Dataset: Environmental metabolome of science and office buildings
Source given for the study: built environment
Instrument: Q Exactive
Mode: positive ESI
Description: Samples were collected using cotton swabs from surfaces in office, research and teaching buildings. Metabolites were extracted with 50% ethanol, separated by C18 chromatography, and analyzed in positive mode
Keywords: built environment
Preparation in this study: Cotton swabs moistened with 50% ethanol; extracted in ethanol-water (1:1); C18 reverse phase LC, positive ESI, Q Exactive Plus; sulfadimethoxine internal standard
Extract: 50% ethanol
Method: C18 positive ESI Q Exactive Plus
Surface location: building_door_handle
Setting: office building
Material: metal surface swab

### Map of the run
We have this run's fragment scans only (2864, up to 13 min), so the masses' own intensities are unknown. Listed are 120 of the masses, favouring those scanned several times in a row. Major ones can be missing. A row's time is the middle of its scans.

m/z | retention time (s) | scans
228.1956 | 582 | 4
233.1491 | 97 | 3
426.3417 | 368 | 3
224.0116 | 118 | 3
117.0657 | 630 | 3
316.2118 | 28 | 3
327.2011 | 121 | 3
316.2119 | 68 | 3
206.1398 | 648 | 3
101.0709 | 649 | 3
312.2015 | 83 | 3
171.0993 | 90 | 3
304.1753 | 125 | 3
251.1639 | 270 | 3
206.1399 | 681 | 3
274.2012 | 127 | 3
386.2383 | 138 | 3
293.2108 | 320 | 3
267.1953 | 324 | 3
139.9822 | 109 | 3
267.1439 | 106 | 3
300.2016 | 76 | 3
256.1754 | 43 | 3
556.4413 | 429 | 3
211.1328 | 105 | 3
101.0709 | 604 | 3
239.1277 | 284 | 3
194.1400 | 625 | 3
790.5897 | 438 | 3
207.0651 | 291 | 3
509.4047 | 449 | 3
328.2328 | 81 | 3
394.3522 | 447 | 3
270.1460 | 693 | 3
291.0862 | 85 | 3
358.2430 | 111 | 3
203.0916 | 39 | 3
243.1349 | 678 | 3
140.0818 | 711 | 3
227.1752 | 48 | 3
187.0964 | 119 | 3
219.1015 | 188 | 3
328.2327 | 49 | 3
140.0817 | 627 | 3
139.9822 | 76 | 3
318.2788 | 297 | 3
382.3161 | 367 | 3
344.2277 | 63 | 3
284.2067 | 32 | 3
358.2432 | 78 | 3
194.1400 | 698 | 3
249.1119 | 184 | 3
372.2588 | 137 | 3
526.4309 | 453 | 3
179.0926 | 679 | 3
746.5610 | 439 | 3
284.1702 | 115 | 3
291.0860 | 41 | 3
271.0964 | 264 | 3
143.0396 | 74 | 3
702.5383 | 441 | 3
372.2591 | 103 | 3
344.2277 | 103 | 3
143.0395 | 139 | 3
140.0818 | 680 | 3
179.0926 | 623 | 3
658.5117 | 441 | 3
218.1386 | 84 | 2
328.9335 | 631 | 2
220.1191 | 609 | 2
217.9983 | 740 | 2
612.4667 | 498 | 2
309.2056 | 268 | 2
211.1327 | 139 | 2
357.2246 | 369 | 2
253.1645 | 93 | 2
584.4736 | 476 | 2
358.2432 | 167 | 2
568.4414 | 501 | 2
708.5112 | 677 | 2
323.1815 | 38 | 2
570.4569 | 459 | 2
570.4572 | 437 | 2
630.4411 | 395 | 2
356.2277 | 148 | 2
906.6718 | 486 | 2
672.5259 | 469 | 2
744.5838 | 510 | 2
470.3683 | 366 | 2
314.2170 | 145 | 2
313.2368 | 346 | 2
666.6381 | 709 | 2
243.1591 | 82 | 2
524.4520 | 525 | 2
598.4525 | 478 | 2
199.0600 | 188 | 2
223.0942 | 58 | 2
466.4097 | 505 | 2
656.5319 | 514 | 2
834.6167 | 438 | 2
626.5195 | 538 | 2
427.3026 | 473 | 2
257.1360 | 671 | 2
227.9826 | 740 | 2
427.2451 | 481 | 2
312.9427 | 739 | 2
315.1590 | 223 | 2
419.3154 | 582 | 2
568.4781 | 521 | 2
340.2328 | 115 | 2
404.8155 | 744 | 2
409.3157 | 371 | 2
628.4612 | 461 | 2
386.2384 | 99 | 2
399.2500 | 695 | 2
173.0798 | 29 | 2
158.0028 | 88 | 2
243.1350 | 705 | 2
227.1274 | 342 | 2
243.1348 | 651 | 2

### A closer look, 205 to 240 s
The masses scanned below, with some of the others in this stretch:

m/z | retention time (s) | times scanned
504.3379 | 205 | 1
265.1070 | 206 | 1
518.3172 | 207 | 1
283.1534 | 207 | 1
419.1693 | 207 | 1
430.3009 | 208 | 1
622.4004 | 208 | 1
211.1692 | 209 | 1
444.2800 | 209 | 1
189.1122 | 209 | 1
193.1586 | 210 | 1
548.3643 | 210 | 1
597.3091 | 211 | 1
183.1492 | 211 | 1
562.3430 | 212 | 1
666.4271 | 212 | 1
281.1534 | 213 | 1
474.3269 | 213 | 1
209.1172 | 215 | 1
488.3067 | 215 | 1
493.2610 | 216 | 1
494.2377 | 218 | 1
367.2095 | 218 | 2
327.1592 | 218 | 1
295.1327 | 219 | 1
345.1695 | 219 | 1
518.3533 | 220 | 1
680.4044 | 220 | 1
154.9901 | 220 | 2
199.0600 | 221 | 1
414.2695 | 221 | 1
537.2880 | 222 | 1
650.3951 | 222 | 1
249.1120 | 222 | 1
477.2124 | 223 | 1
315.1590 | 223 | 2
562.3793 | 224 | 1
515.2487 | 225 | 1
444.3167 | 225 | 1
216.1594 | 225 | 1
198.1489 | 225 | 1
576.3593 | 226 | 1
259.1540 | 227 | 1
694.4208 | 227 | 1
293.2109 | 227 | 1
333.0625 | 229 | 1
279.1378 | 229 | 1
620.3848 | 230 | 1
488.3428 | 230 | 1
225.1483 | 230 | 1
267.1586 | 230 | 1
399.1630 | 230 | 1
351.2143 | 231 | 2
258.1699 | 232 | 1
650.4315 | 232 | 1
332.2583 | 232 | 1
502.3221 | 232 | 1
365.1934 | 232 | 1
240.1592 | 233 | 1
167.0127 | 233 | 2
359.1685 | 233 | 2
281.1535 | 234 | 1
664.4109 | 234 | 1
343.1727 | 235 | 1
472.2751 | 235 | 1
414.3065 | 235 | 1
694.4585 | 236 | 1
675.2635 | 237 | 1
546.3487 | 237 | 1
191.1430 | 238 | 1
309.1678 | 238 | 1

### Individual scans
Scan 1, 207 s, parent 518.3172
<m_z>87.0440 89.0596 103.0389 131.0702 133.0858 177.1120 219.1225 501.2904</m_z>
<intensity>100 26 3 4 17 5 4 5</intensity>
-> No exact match. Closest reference: undecaethylene glycol, OCCOCCOCCOCCOCCOCCOCCOCCOCCOCCOCCO ([M+NH4]+ 520.3328), shifted by -2.0157 (-H2). Formula C22H44O12, [M+NH4]+. Treat the relationship as a lead only.
Peak formulas, by exact mass:
- 87.0440 = C4H7O2+
- 89.0596 = C4H9O2+
- 131.0702 = C6H11O3+
- 133.0858 = C6H13O3+
- 177.1120 = C8H17O4+
- 219.1225 = C10H19O5+
- 501.2904 = C22H45O12+ loss of NH3

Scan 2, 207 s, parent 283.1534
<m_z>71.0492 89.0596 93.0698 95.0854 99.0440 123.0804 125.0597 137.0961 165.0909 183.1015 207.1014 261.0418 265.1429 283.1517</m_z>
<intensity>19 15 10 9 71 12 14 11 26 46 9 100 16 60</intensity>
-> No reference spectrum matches. No formula scored well. Mass differences fit H2O to 265.1429, C6H10O4 to 137.0961. Fragments with one fitting formula: 165.0909 C10H13O2+, 137.0961 C9H13O+, 125.0597 C7H9O2+, 123.0804 C8H11O+, 99.0440 C5H7O2+, 95.0854 C7H11+, 93.0698 C7H9+, 89.0596 C4H9O2+, 71.0492 C4H7O+. Possible markers: 89.0596 (polyethylene glycol unit).

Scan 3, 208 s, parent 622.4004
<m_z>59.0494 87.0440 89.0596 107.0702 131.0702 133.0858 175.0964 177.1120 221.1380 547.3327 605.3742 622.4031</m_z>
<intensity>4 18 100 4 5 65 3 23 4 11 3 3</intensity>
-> C27H60NO14+; most likely C27H56O14 as [M+NH4]+. No structure assigned. Likely class: Organooxygen compounds.
Peak formulas, by exact mass:
- 87.0440 = C4H7O2+
- 89.0596 = C4H9O2+
- 131.0702 = C6H11O3+
- 133.0858 = C6H13O3+
- 177.1120 = C8H17O4+
- 547.3327 = C24H51O13+ loss of C3H9NO
- 622.4031 = precursor

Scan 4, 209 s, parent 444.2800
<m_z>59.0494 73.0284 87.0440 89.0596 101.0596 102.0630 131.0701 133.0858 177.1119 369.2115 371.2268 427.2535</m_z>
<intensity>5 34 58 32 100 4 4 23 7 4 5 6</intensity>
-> Ion formula probably C19H42NO10+.
Structure candidates for C19H38O10 [M+NH4]+, most likely first:
- CCOC(=O)CCOCCOCCOCCOCCOCCOCCOCCO: 45%
- other: 55%
Peak formulas, by exact mass:
- 59.0494 = C3H7O+
- 73.0284 = C3H5O2+
- 87.0440 = C4H7O2+
- 89.0596 = C4H9O2+
- 101.0596 = C5H9O2+
- 133.0858 = C6H13O3+
- 177.1119 = C8H17O4+
- 369.2115 = C16H33O9+ loss of C3H9NO
- 371.2268 = C16H35O9+ loss of C3H7NO
- 427.2535 = C19H39O10+ loss of NH3

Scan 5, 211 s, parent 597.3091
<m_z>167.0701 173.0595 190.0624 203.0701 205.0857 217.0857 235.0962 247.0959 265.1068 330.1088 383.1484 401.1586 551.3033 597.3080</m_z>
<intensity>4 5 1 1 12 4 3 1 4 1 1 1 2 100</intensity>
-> C25H50NaO14+; most likely C25H50O14 as [M+Na]+. No structure assigned. Likely class: Carboxylic acids and derivatives. Another ion of the same compound would help confirm this.
Peak formulas, by exact mass:
- 167.0701 = C9H11O3+
- 173.0595 = C11H9O2+
- 190.0624 = C11H10O3+•
- 203.0701 = C12H11O3+
- 205.0857 = C12H13O3+
- 217.0857 = C13H13O3+
- 235.0962 = C13H15O4+
- 247.0959 = C14H15O4+
- 265.1068 = C14H17O5+
- 551.3033 = C24H48NaO12+ loss of CH2O2
- 597.3080 = precursor

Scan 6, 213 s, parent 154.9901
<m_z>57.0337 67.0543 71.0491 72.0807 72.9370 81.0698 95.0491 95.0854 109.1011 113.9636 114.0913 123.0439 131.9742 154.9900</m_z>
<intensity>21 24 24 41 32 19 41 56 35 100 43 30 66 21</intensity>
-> Reads as iron adduct ion (FeC4H7N2O+). This scan alone may not settle the call.

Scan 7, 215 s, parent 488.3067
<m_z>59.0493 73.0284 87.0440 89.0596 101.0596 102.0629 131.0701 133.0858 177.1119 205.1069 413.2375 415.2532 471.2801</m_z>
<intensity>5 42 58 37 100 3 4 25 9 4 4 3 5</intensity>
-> C21H46NO11+; most likely C21H42O11 as [M+NH4]+. No structure assigned.
Peak formulas, by exact mass:
- 59.0493 = C3H7O+
- 73.0284 = C3H5O2+
- 87.0440 = C4H7O2+
- 89.0596 = C4H9O2+
- 101.0596 = C5H9O2+
- 131.0701 = C6H11O3+
- 133.0858 = C6H13O3+
- 177.1119 = C8H17O4+
- 413.2375 = C18H37O10+ loss of C3H9NO
- 471.2801 = C21H43O11+ loss of NH3

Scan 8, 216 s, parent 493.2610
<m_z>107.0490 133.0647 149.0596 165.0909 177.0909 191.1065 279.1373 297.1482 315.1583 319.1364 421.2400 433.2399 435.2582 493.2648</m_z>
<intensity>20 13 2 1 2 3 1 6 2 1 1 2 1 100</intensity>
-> Comes out with scan 7, and the two masses fit one molecule, C21H42O11, as [M+NH4]+ there and [M+Na]+ here. Going by this scan only: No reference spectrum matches. Ranked ion formulas (unconfirmed): C27H41O6S+ 0.26. Fragments with one fitting formula: 165.0909 C10H13O2+, 107.0490 C7H7O+.

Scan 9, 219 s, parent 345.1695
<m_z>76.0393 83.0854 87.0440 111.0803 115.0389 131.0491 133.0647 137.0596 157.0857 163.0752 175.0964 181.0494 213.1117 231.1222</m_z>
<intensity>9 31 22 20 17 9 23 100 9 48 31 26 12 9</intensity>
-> Ion formula C20H25O5+; adduct and structure open.
Peak formulas, by exact mass:
- 83.0854 = C6H11+
- 87.0440 = C4H7O2+
- 111.0803 = C7H11O+
- 115.0389 = C5H7O3+
- 131.0491 = C9H7O+
- 133.0647 = C9H9O+
- 137.0596 = C8H9O2+
- 157.0857 = C8H13O3+
- 163.0752 = C10H11O2+
- 175.0964 = C8H15O4+
- 181.0494 = C9H9O4+
- 213.1117 = C11H17O4+
- 231.1222 = C11H19O5+

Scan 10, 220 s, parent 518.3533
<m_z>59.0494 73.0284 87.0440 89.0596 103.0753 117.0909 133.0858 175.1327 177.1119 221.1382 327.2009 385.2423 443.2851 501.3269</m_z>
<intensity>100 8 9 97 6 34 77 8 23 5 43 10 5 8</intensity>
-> C23H52NO11+; most likely C23H48O11 as [M+NH4]+. No structure assigned. Likely class: Organooxygen compounds.
Structure candidates for C23H48O11 [M+NH4]+, most likely first:
- CC(CO)OCC(C)OCC(C)OCCOCCOCCOCCOCCOCCOCCO (in silico): 16%
- other: 84%
Peak formulas, by exact mass:
- 59.0494 = C3H7O+
- 73.0284 = C3H5O2+
- 87.0440 = C4H7O2+
- 89.0596 = C4H9O2+
- 103.0753 = C5H11O2+
- 117.0909 = C6H13O2+
- 133.0858 = C6H13O3+
- 175.1327 = C9H19O3+
- 177.1119 = C8H17O4+
- 221.1382 = C10H21O5+
- 327.2009 = C14H31O8+
- 385.2423 = C17H37O9+
- 443.2851 = C20H43O10+ loss of C3H9NO
- 501.3269 = C23H49O11+ loss of NH3

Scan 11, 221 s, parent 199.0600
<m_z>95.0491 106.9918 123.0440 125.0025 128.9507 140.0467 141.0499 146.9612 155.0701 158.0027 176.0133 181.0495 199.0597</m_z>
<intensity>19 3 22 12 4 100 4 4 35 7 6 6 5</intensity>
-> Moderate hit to Syringic acid, COc1cc(C(=O)O)cc(OC)c1O; C9H10O5 as [M+H]+. The formula is firmer than the structure. Compound class: Benzenoids > Benzene and substituted derivatives.
Peak formulas, by exact mass:
- 95.0491 = C6H7O+
- 123.0440 = C7H7O2+ loss of C2H4O3
- 140.0467 = C7H8O3+•
- 155.0701 = C8H11O3+ loss of CO2
- 181.0495 = C9H9O4+ loss of H2O
- 199.0597 = precursor

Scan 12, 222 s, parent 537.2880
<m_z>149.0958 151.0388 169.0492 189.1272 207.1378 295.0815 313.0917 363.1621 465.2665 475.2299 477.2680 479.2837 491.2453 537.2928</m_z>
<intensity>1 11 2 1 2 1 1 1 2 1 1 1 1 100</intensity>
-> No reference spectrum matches. Ranked ion formulas (unconfirmed): C29H45O7S+ 0.68. Top candidate: [M+H]+ of C29H44O7S. Assuming C29H45O7S+: fragments: 491.2453 C27H39O6S+, 479.2837 C27H43O5S+, 477.2680 C27H41O5S+, 465.2665 C26H41O5S+, 363.1621 C20H27O4S+, 295.0815 C14H15O7+, 207.1378 C13H19O2+, 189.1272 C13H17O+, 169.0492 C8H9O4+, 151.0388 C8H7O3+, 149.0958 C10H13O+. Mass differences fit C2H4O2 to 477.2680.

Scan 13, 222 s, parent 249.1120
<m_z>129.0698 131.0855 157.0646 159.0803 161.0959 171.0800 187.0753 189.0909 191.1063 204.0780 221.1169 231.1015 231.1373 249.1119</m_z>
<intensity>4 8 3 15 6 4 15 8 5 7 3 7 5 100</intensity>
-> Ion formula C14H17O4+; adduct and structure open.
Peak formulas, by exact mass:
- 129.0698 = C10H9+
- 131.0855 = C10H11+
- 157.0646 = C11H9O+ loss of C3H8O3
- 159.0803 = C11H11O+ loss of C3H6O3
- 161.0959 = C11H13O+ loss of C3H4O3
- 171.0800 = C12H11O+ loss of C2H6O3
- 187.0753 = C12H11O2+ loss of C2H6O2
- 189.0909 = C12H13O2+ loss of C2H4O2
- 191.1063 = C12H15O2+ loss of C2H2O2
- 204.0780 = C12H12O3+•
- 221.1169 = C13H17O3+ loss of CO
- 231.1015 = C14H15O3+ loss of H2O
- 249.1119 = precursor

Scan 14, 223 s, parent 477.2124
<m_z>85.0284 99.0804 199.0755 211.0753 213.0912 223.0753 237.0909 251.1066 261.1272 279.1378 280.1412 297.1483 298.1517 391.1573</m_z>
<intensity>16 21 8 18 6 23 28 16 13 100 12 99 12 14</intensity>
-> C25H33O9+; most likely C25H32O9 as [M+H]+. No structure assigned.
Peak formulas, by exact mass:
- 85.0284 = C4H5O2+
- 99.0804 = C6H11O+
- 199.0755 = C13H11O2+
- 211.0753 = C14H11O2+
- 213.0912 = C14H13O2+
- 223.0753 = C15H11O2+
- 237.0909 = C16H13O2+
- 251.1066 = C17H15O2+
- 261.1272 = C19H17O+
- 279.1378 = C19H19O2+
- 297.1483 = C19H21O3+

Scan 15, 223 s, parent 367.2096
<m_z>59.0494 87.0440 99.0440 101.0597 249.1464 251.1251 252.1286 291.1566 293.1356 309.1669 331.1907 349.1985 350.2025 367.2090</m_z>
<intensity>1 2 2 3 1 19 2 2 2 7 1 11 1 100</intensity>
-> Reads as magnesium adduct ion (MgC16H36O5Cl+).

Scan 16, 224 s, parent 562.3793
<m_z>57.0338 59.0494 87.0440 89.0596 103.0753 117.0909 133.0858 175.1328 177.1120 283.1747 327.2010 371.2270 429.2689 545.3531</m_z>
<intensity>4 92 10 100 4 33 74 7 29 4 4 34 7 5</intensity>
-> C25H56NO12+; most likely C25H52O12 as [M+NH4]+. No structure assigned. Likely class: Organooxygen compounds.
Structure candidates for C25H52O12 [M+NH4]+, most likely first:
- CC(CO)OCC(C)OCC(C)OCCOCCOCCOCCOCCOCCOCCOCCO (in silico): 13%
- other: 87%
Peak formulas, by exact mass:
- 57.0338 = C3H5O+
- 59.0494 = C3H7O+
- 87.0440 = C4H7O2+
- 89.0596 = C4H9O2+
- 103.0753 = C5H11O2+
- 117.0909 = C6H13O2+
- 133.0858 = C6H13O3+
- 175.1328 = C9H19O3+
- 177.1120 = C8H17O4+
- 283.1747 = C12H27O7+
- 327.2010 = C14H31O8+
- 371.2270 = C16H35O9+
- 429.2689 = C19H41O10+
- 545.3531 = C25H53O12+ loss of NH3

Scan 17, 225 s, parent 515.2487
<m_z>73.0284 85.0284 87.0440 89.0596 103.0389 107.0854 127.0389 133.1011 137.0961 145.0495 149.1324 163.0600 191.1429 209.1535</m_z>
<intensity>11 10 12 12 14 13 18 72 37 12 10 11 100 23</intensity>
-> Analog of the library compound (CC1=C(C=CC(C)OC2OC(CO)C(O)C(O)C2OC2OCC(O)(CO)C2O)C(C)(C)CC(=O)C1); mass difference +12.0000, +C. So [M+H]+ of C25H38O11. The scaffold is a hypothesis.
Peak formulas, by exact mass:
- 85.0284 = C4H5O2+
- 107.0854 = C8H11+
- 133.1011 = C10H13+
- 137.0961 = C9H13O+
- 145.0495 = C6H9O4+
- 149.1324 = C11H17+
- 191.1429 = C13H19O+
- 209.1535 = C13H21O2+

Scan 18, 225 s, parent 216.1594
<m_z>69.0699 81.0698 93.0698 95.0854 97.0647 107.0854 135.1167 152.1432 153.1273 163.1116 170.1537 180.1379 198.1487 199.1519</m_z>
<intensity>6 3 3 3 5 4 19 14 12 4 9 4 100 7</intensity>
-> C11H22NO3+; most likely C11H21NO3 as [M+H]+. No structure assigned.
Structure candidates for C11H21NO3 [M+H]+, most likely first:
- 11-amino-11-oxoundecanoic acid, NC(=O)CCCCCCCCCC(=O)O (in silico): 19%
- 11-amino-2-oxoundecanoic acid, NCCCCCCCCCC(=O)C(=O)O: 3%
- other: 78%
Peak formulas, by exact mass:
- 69.0699 = C5H9+
- 97.0647 = C6H9O+
- 135.1167 = C10H15+
- 152.1432 = C10H18N+ loss of CH2O2 + H2O
- 153.1273 = C10H17O+ loss of CH5NO2
- 170.1537 = C10H20NO+ loss of CH2O2
- 198.1487 = C11H20NO2+ loss of H2O

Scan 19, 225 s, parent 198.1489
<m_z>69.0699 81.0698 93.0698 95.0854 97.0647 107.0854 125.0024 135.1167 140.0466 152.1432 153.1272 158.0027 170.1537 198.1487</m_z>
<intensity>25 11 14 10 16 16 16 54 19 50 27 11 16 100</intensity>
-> Elutes with scan 18, and the two masses fit one molecule, C11H21NO3, as [M+H]+ there and [M+H-H2O]+ here. So this ion is probably C11H20NO2+.
Peak formulas, by exact mass:
- 69.0699 = C5H9+
- 81.0698 = C6H9+
- 93.0698 = C7H9+
- 95.0854 = C7H11+
- 97.0647 = C6H9O+
- 107.0854 = C8H11+ loss of C3H9NO2
- 135.1167 = C10H15+ loss of CH5NO2
- 152.1432 = C10H18N+ loss of CH2O2
- 153.1272 = C10H17O+ loss of CH3NO
- 170.1537 = C10H20NO+ loss of CO
- 198.1487 = precursor

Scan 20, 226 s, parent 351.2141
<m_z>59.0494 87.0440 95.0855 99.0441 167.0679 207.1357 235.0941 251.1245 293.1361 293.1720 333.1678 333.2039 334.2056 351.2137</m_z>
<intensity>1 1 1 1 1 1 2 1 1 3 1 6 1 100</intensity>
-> C18H32NaO5+; most likely C18H32O5 as [M+Na]+. No structure assigned.
Peak formulas, by exact mass:
- 59.0494 = C3H7O+
- 87.0440 = C4H7O2+
- 95.0855 = C7H11+
- 99.0441 = C5H7O2+
- 167.0679 = C7H12NaO3+
- 207.1357 = C11H20NaO2+
- 235.0941 = C11H16NaO4+
- 251.1245 = C12H20NaO4+
- 293.1361 = C14H22NaO5+ loss of C4H10
- 293.1720 = C15H26NaO4+ loss of C3H6O
- 333.2039 = C18H30NaO4+ loss of H2O
- 351.2137 = precursor

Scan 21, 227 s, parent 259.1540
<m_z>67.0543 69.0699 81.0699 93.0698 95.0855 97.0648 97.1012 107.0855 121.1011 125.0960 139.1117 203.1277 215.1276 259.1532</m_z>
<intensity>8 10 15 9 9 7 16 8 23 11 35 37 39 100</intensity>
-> Ion formula probably C13H23O5+.
Peak formulas, by exact mass:
- 67.0543 = C5H7+
- 69.0699 = C5H9+
- 81.0699 = C6H9+
- 93.0698 = C7H9+
- 95.0855 = C7H11+
- 97.0648 = C6H9O+
- 97.1012 = C7H13+
- 107.0855 = C8H11+
- 121.1011 = C9H13+
- 125.0960 = C8H13O+
- 139.1117 = C9H15O+
- 203.1277 = C10H19O4+ loss of C3H4O
- 215.1276 = C11H19O4+ loss of C2H4O
- 259.1532 = precursor

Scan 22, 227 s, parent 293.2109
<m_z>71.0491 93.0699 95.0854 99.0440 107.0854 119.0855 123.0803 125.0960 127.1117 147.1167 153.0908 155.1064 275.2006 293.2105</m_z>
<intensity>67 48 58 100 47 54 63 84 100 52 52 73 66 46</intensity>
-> Ion formula C18H29O3+; adduct and structure open.
Peak formulas, by exact mass:
- 71.0491 = C4H7O+
- 93.0699 = C7H9+
- 95.0854 = C7H11+
- 99.0440 = C5H7O2+
- 107.0854 = C8H11+
- 119.0855 = C9H11+
- 123.0803 = C8H11O+
- 125.0960 = C8H13O+
- 127.1117 = C8H15O+
- 147.1167 = C11H15+
- 153.0908 = C9H13O2+
- 155.1064 = C9H15O2+
- 275.2006 = C18H27O2+ loss of H2O
- 293.2105 = precursor

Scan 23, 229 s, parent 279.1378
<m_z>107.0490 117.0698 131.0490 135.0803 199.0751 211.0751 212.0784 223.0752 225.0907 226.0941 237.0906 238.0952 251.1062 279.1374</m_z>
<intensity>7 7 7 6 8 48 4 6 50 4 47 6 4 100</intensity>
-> Ion formula C19H19O2+; adduct and structure open.
Peak formulas, by exact mass:
- 107.0490 = C7H7O+
- 117.0698 = C9H9+
- 131.0490 = C9H7O+
- 135.0803 = C9H11O+
- 199.0751 = C13H11O2+ loss of C6H8
- 211.0751 = C14H11O2+ loss of C5H8
- 223.0752 = C15H11O2+ loss of C4H8
- 225.0907 = C15H13O2+ loss of C4H6
- 237.0906 = C16H13O2+ loss of C3H6
- 251.1062 = C17H15O2+ loss of C2H4
- 279.1374 = precursor

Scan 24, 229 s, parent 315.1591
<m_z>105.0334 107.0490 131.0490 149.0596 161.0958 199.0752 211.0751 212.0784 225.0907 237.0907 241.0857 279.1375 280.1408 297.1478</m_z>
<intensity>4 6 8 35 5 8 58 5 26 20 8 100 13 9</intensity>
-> Ion formula C19H23O4+; adduct and structure open.
Peak formulas, by exact mass:
- 105.0334 = C7H5O+
- 107.0490 = C7H7O+
- 131.0490 = C9H7O+
- 149.0596 = C9H9O2+
- 161.0958 = C11H13O+
- 199.0752 = C13H11O2+
- 211.0751 = C14H11O2+
- 225.0907 = C15H13O2+ loss of C4H10O2
- 237.0907 = C16H13O2+
- 241.0857 = C15H13O3+ loss of C4H10O
- 279.1375 = C19H19O2+ loss of 2 H2O
- 297.1478 = C19H21O3+ loss of H2O

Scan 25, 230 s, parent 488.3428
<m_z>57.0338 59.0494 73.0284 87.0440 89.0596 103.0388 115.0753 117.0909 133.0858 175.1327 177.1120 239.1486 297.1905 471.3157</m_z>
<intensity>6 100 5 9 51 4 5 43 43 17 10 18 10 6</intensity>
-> C22H50NO10+; most likely C22H46O10 as [M+NH4]+. No structure assigned. Likely class: Organooxygen compounds. This scan alone may not settle the call.
Structure candidates for C22H46O10 [M+NH4]+, most likely first:
- CCCOCCOCCOCCOCCOCCOCCOCCOCCOCCOC: 25%
- COCCOCCOCCOCCOCCOCCOCCOCCOCCOC(C)C: 10%
- other: 65%
Peak formulas, by exact mass:
- 57.0338 = C3H5O+
- 59.0494 = C3H7O+
- 73.0284 = C3H5O2+
- 87.0440 = C4H7O2+
- 89.0596 = C4H9O2+
- 103.0388 = C4H7O3+
- 115.0753 = C6H11O2+
- 117.0909 = C6H13O2+
- 133.0858 = C6H13O3+
- 175.1327 = C9H19O3+
- 177.1120 = C8H17O4+
- 239.1486 = C10H23O6+
- 297.1905 = C13H29O7+
- 471.3157 = C22H47O10+ loss of NH3

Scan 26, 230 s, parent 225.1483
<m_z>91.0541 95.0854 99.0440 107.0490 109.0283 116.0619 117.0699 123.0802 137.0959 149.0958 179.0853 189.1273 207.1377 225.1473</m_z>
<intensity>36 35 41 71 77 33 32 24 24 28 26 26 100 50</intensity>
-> Ion formula C13H21O3+; adduct and structure open.
Peak formulas, by exact mass:
- 91.0541 = C7H7+
- 95.0854 = C7H11+
- 99.0440 = C5H7O2+
- 107.0490 = C7H7O+
- 109.0283 = C6H5O2+
- 116.0619 = C9H8+•
- 117.0699 = C9H9+
- 123.0802 = C8H11O+
- 137.0959 = C9H13O+ loss of C4H8O2
- 149.0958 = C10H13O+ loss of C3H8O2
- 189.1273 = C13H17O+ loss of 2 H2O
- 207.1377 = C13H19O2+ loss of H2O
- 225.1473 = precursor

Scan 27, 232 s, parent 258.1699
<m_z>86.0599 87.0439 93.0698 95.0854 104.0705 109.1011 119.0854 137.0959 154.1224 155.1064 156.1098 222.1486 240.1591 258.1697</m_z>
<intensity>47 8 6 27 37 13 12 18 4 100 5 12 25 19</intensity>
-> C13H24NO4+; most likely C13H23NO4 as [M+H]+. No structure assigned.
Peak formulas, by exact mass:
- 86.0599 = C4H8NO+
- 87.0439 = C4H7O2+
- 93.0698 = C7H9+
- 95.0854 = C7H11+
- 104.0705 = C4H10NO2+
- 109.1011 = C8H13+
- 119.0854 = C9H11+
- 137.0959 = C9H13O+
- 154.1224 = C9H16NO+
- 155.1064 = C9H15O2+
- 222.1486 = C13H20NO2+ loss of 2 H2O
- 240.1591 = C13H22NO3+ loss of H2O
- 258.1697 = precursor

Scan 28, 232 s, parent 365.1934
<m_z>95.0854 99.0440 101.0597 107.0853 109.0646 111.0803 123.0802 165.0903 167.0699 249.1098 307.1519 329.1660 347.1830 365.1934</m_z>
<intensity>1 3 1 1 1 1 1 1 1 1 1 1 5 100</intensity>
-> Ion formula C18H30NaO6+; adduct and structure open.
Peak formulas, by exact mass:
- 95.0854 = C7H11+
- 99.0440 = C5H7O2+
- 101.0597 = C5H9O2+
- 107.0853 = C8H11+
- 109.0646 = C7H9O+
- 111.0803 = C7H11O+
- 123.0802 = C8H11O+
- 165.0903 = C10H13O2+
- 167.0699 = C9H11O3+
- 249.1098 = C12H18NaO4+
- 307.1519 = C15H24NaO5+ loss of C3H6O
- 347.1830 = C18H28NaO5+ loss of H2O
- 365.1934 = precursor

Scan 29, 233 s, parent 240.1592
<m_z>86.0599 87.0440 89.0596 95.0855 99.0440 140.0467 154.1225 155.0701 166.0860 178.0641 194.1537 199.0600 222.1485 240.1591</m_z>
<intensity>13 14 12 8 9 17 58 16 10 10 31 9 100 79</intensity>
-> Comes out with scan 27, and the two masses fit one molecule, C13H23NO4, as [M+H]+ there and [M+H-H2O]+ here. That would make the ion C13H22NO3+.
Peak formulas, by exact mass:
- 86.0599 = C4H8NO+
- 87.0440 = C4H7O2+
- 95.0855 = C7H11+
- 99.0440 = C5H7O2+
- 140.0467 = C7H8O3+•
- 154.1225 = C9H16NO+ loss of C4H6O2
- 155.0701 = C8H11O3+ loss of C5H11N
- 166.0860 = C9H12NO2+ loss of C4H10O
- 194.1537 = C12H20NO+ loss of CH2O2
- 222.1485 = C13H20NO2+ loss of H2O
- 240.1591 = precursor

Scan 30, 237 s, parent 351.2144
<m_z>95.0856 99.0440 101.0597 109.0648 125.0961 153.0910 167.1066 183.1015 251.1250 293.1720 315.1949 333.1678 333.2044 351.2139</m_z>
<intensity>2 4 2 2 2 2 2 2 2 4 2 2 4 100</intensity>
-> C18H32NaO5+; most likely C18H32O5 as [M+Na]+. No structure assigned. This scan alone may not settle the call.
Peak formulas, by exact mass:
- 95.0856 = C7H11+
- 99.0440 = C5H7O2+
- 101.0597 = C5H9O2+
- 109.0648 = C7H9O+
- 125.0961 = C8H13O+
- 153.0910 = C9H13O2+
- 167.1066 = C10H15O2+
- 183.1015 = C10H15O3+
- 251.1250 = C12H20NaO4+
- 293.1720 = C15H26NaO4+ loss of C3H6O
- 333.2044 = C18H30NaO4+ loss of H2O
- 351.2139 = precursor

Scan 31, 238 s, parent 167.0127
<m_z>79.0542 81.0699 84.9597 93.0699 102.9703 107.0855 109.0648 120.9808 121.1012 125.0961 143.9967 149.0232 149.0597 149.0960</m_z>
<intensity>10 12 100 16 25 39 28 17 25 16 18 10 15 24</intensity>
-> Reads as inorganic or metal-containing ion. This scan alone may not settle the call.

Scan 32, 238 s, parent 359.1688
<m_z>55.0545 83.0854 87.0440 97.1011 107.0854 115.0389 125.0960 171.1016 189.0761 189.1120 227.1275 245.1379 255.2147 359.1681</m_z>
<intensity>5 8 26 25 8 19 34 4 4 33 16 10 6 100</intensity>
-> Ion formula probably C17H27O8+.
Peak formulas, by exact mass:
- 55.0545 = C4H7+
- 83.0854 = C6H11+
- 87.0440 = C4H7O2+
- 97.1011 = C7H13+
- 107.0854 = C8H11+
- 115.0389 = C5H7O3+
- 125.0960 = C8H13O+
- 171.1016 = C9H15O3+
- 189.0761 = C8H13O5+
- 189.1120 = C9H17O4+
- 227.1275 = C12H19O4+
- 245.1379 = C12H21O5+
- 359.1681 = precursor

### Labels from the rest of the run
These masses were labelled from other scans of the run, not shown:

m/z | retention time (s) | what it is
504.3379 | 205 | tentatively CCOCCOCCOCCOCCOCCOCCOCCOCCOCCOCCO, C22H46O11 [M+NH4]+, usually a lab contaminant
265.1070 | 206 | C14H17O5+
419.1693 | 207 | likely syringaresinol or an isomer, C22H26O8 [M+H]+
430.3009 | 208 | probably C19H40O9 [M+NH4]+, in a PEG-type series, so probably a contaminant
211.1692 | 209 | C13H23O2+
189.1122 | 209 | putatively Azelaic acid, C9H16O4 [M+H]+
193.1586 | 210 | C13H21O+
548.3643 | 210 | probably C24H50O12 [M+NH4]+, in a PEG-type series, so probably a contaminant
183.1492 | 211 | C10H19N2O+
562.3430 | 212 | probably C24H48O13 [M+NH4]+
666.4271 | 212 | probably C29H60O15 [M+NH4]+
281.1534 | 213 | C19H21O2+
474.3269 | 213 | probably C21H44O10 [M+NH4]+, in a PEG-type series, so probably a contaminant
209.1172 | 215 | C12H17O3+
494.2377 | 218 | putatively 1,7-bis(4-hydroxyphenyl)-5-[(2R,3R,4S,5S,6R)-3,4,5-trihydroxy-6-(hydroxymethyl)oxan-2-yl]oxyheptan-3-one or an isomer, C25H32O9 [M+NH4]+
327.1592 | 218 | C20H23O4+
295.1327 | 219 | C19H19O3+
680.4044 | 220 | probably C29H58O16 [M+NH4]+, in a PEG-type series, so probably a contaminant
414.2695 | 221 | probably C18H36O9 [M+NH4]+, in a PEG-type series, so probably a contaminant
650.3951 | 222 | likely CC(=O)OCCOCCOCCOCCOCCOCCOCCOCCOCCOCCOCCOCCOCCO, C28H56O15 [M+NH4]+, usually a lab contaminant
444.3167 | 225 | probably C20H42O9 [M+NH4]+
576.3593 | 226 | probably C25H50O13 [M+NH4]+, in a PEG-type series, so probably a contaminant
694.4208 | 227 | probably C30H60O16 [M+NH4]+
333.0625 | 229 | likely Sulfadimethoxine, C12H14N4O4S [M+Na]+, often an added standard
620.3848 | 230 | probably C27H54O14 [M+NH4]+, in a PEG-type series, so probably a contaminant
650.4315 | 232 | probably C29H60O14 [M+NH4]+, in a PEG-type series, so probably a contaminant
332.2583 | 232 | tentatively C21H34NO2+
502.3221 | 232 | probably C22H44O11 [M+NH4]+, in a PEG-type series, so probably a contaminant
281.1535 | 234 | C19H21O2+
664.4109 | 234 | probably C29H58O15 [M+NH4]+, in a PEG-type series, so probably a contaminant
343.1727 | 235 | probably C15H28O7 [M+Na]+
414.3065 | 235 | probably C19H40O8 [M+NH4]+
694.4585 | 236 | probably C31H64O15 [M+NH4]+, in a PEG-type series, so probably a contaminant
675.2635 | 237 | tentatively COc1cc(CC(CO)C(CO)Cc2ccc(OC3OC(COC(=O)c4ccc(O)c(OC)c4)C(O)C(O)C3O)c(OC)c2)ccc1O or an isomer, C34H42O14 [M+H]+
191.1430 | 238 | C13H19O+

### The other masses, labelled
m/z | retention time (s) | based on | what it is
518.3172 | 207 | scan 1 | probably C22H44O12 [M+NH4]+
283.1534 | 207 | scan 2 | unknown
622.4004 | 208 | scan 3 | probably C27H56O14 [M+NH4]+
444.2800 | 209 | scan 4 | tentatively C19H42NO10+, in a PEG-type series, so probably a contaminant
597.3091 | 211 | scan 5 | probably C25H50O14 [M+Na]+
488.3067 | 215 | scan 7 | probably C21H42O11 [M+NH4]+, in a PEG-type series, so probably a contaminant
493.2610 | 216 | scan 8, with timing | probably [M+Na]+ of the molecule that gives 488.3067 (C21H42O11), in a PEG-type series, so probably a contaminant
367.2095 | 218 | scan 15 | probably a magnesium adduct ion
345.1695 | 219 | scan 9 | C20H25O5+
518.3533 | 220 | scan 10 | probably C23H48O11 [M+NH4]+, in a PEG-type series, so probably a contaminant
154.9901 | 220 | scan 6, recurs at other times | probably an iron adduct ion (perhaps background, or a peak's tail)
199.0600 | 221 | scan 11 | tentatively Syringic acid or an isomer, C9H10O5 [M+H]+
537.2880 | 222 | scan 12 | unknown
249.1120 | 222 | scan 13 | C14H17O4+
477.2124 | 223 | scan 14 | probably C25H32O9 [M+H]+
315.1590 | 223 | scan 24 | C19H23O4+
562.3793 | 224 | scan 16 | probably C25H52O12 [M+NH4]+, in a PEG-type series, so probably a contaminant
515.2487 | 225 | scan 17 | probably C25H38O11 [M+H]+
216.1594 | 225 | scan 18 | probably C11H21NO3 [M+H]+
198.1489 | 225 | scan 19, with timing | probably [M+H-H2O]+ of the molecule that gives 216.1594 (C11H21NO3)
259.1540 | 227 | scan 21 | tentatively C13H23O5+
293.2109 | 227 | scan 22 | C18H29O3+
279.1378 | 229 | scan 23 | C19H19O2+
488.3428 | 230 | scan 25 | probably C22H46O10 [M+NH4]+
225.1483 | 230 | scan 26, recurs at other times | C13H21O3+ (perhaps background, or a peak's tail)
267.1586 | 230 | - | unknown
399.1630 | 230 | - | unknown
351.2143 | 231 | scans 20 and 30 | probably C18H32O5 [M+Na]+
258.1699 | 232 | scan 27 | probably C13H23NO4 [M+H]+
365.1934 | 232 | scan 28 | C18H30NaO6+
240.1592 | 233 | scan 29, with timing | probably [M+H-H2O]+ of the molecule that gives 258.1699 (C13H23NO4)
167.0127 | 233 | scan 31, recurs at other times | probably an inorganic or metal-containing ion (perhaps background, or a peak's tail)
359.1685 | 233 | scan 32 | tentatively C17H27O8+
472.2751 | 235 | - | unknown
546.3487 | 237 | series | likely an ethoxylated polymer, one of a series with steps of C2H4O
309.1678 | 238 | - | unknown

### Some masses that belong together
- At 215 s, 2 masses probably come from one molecule, C21H42O11, in a PEG-type series, so probably a contaminant: 488.3067 [M+NH4]+ and 493.2610 [M+Na]+.
- At 225 s, 2 masses probably come from one molecule, C11H21NO3: 216.1594 [M+H]+ and 198.1489 [M+H-H2O]+.
- At 232 s, 2 masses probably come from one molecule, C13H23NO4: 258.1699 [M+H]+ and 240.1592 [M+H-H2O]+.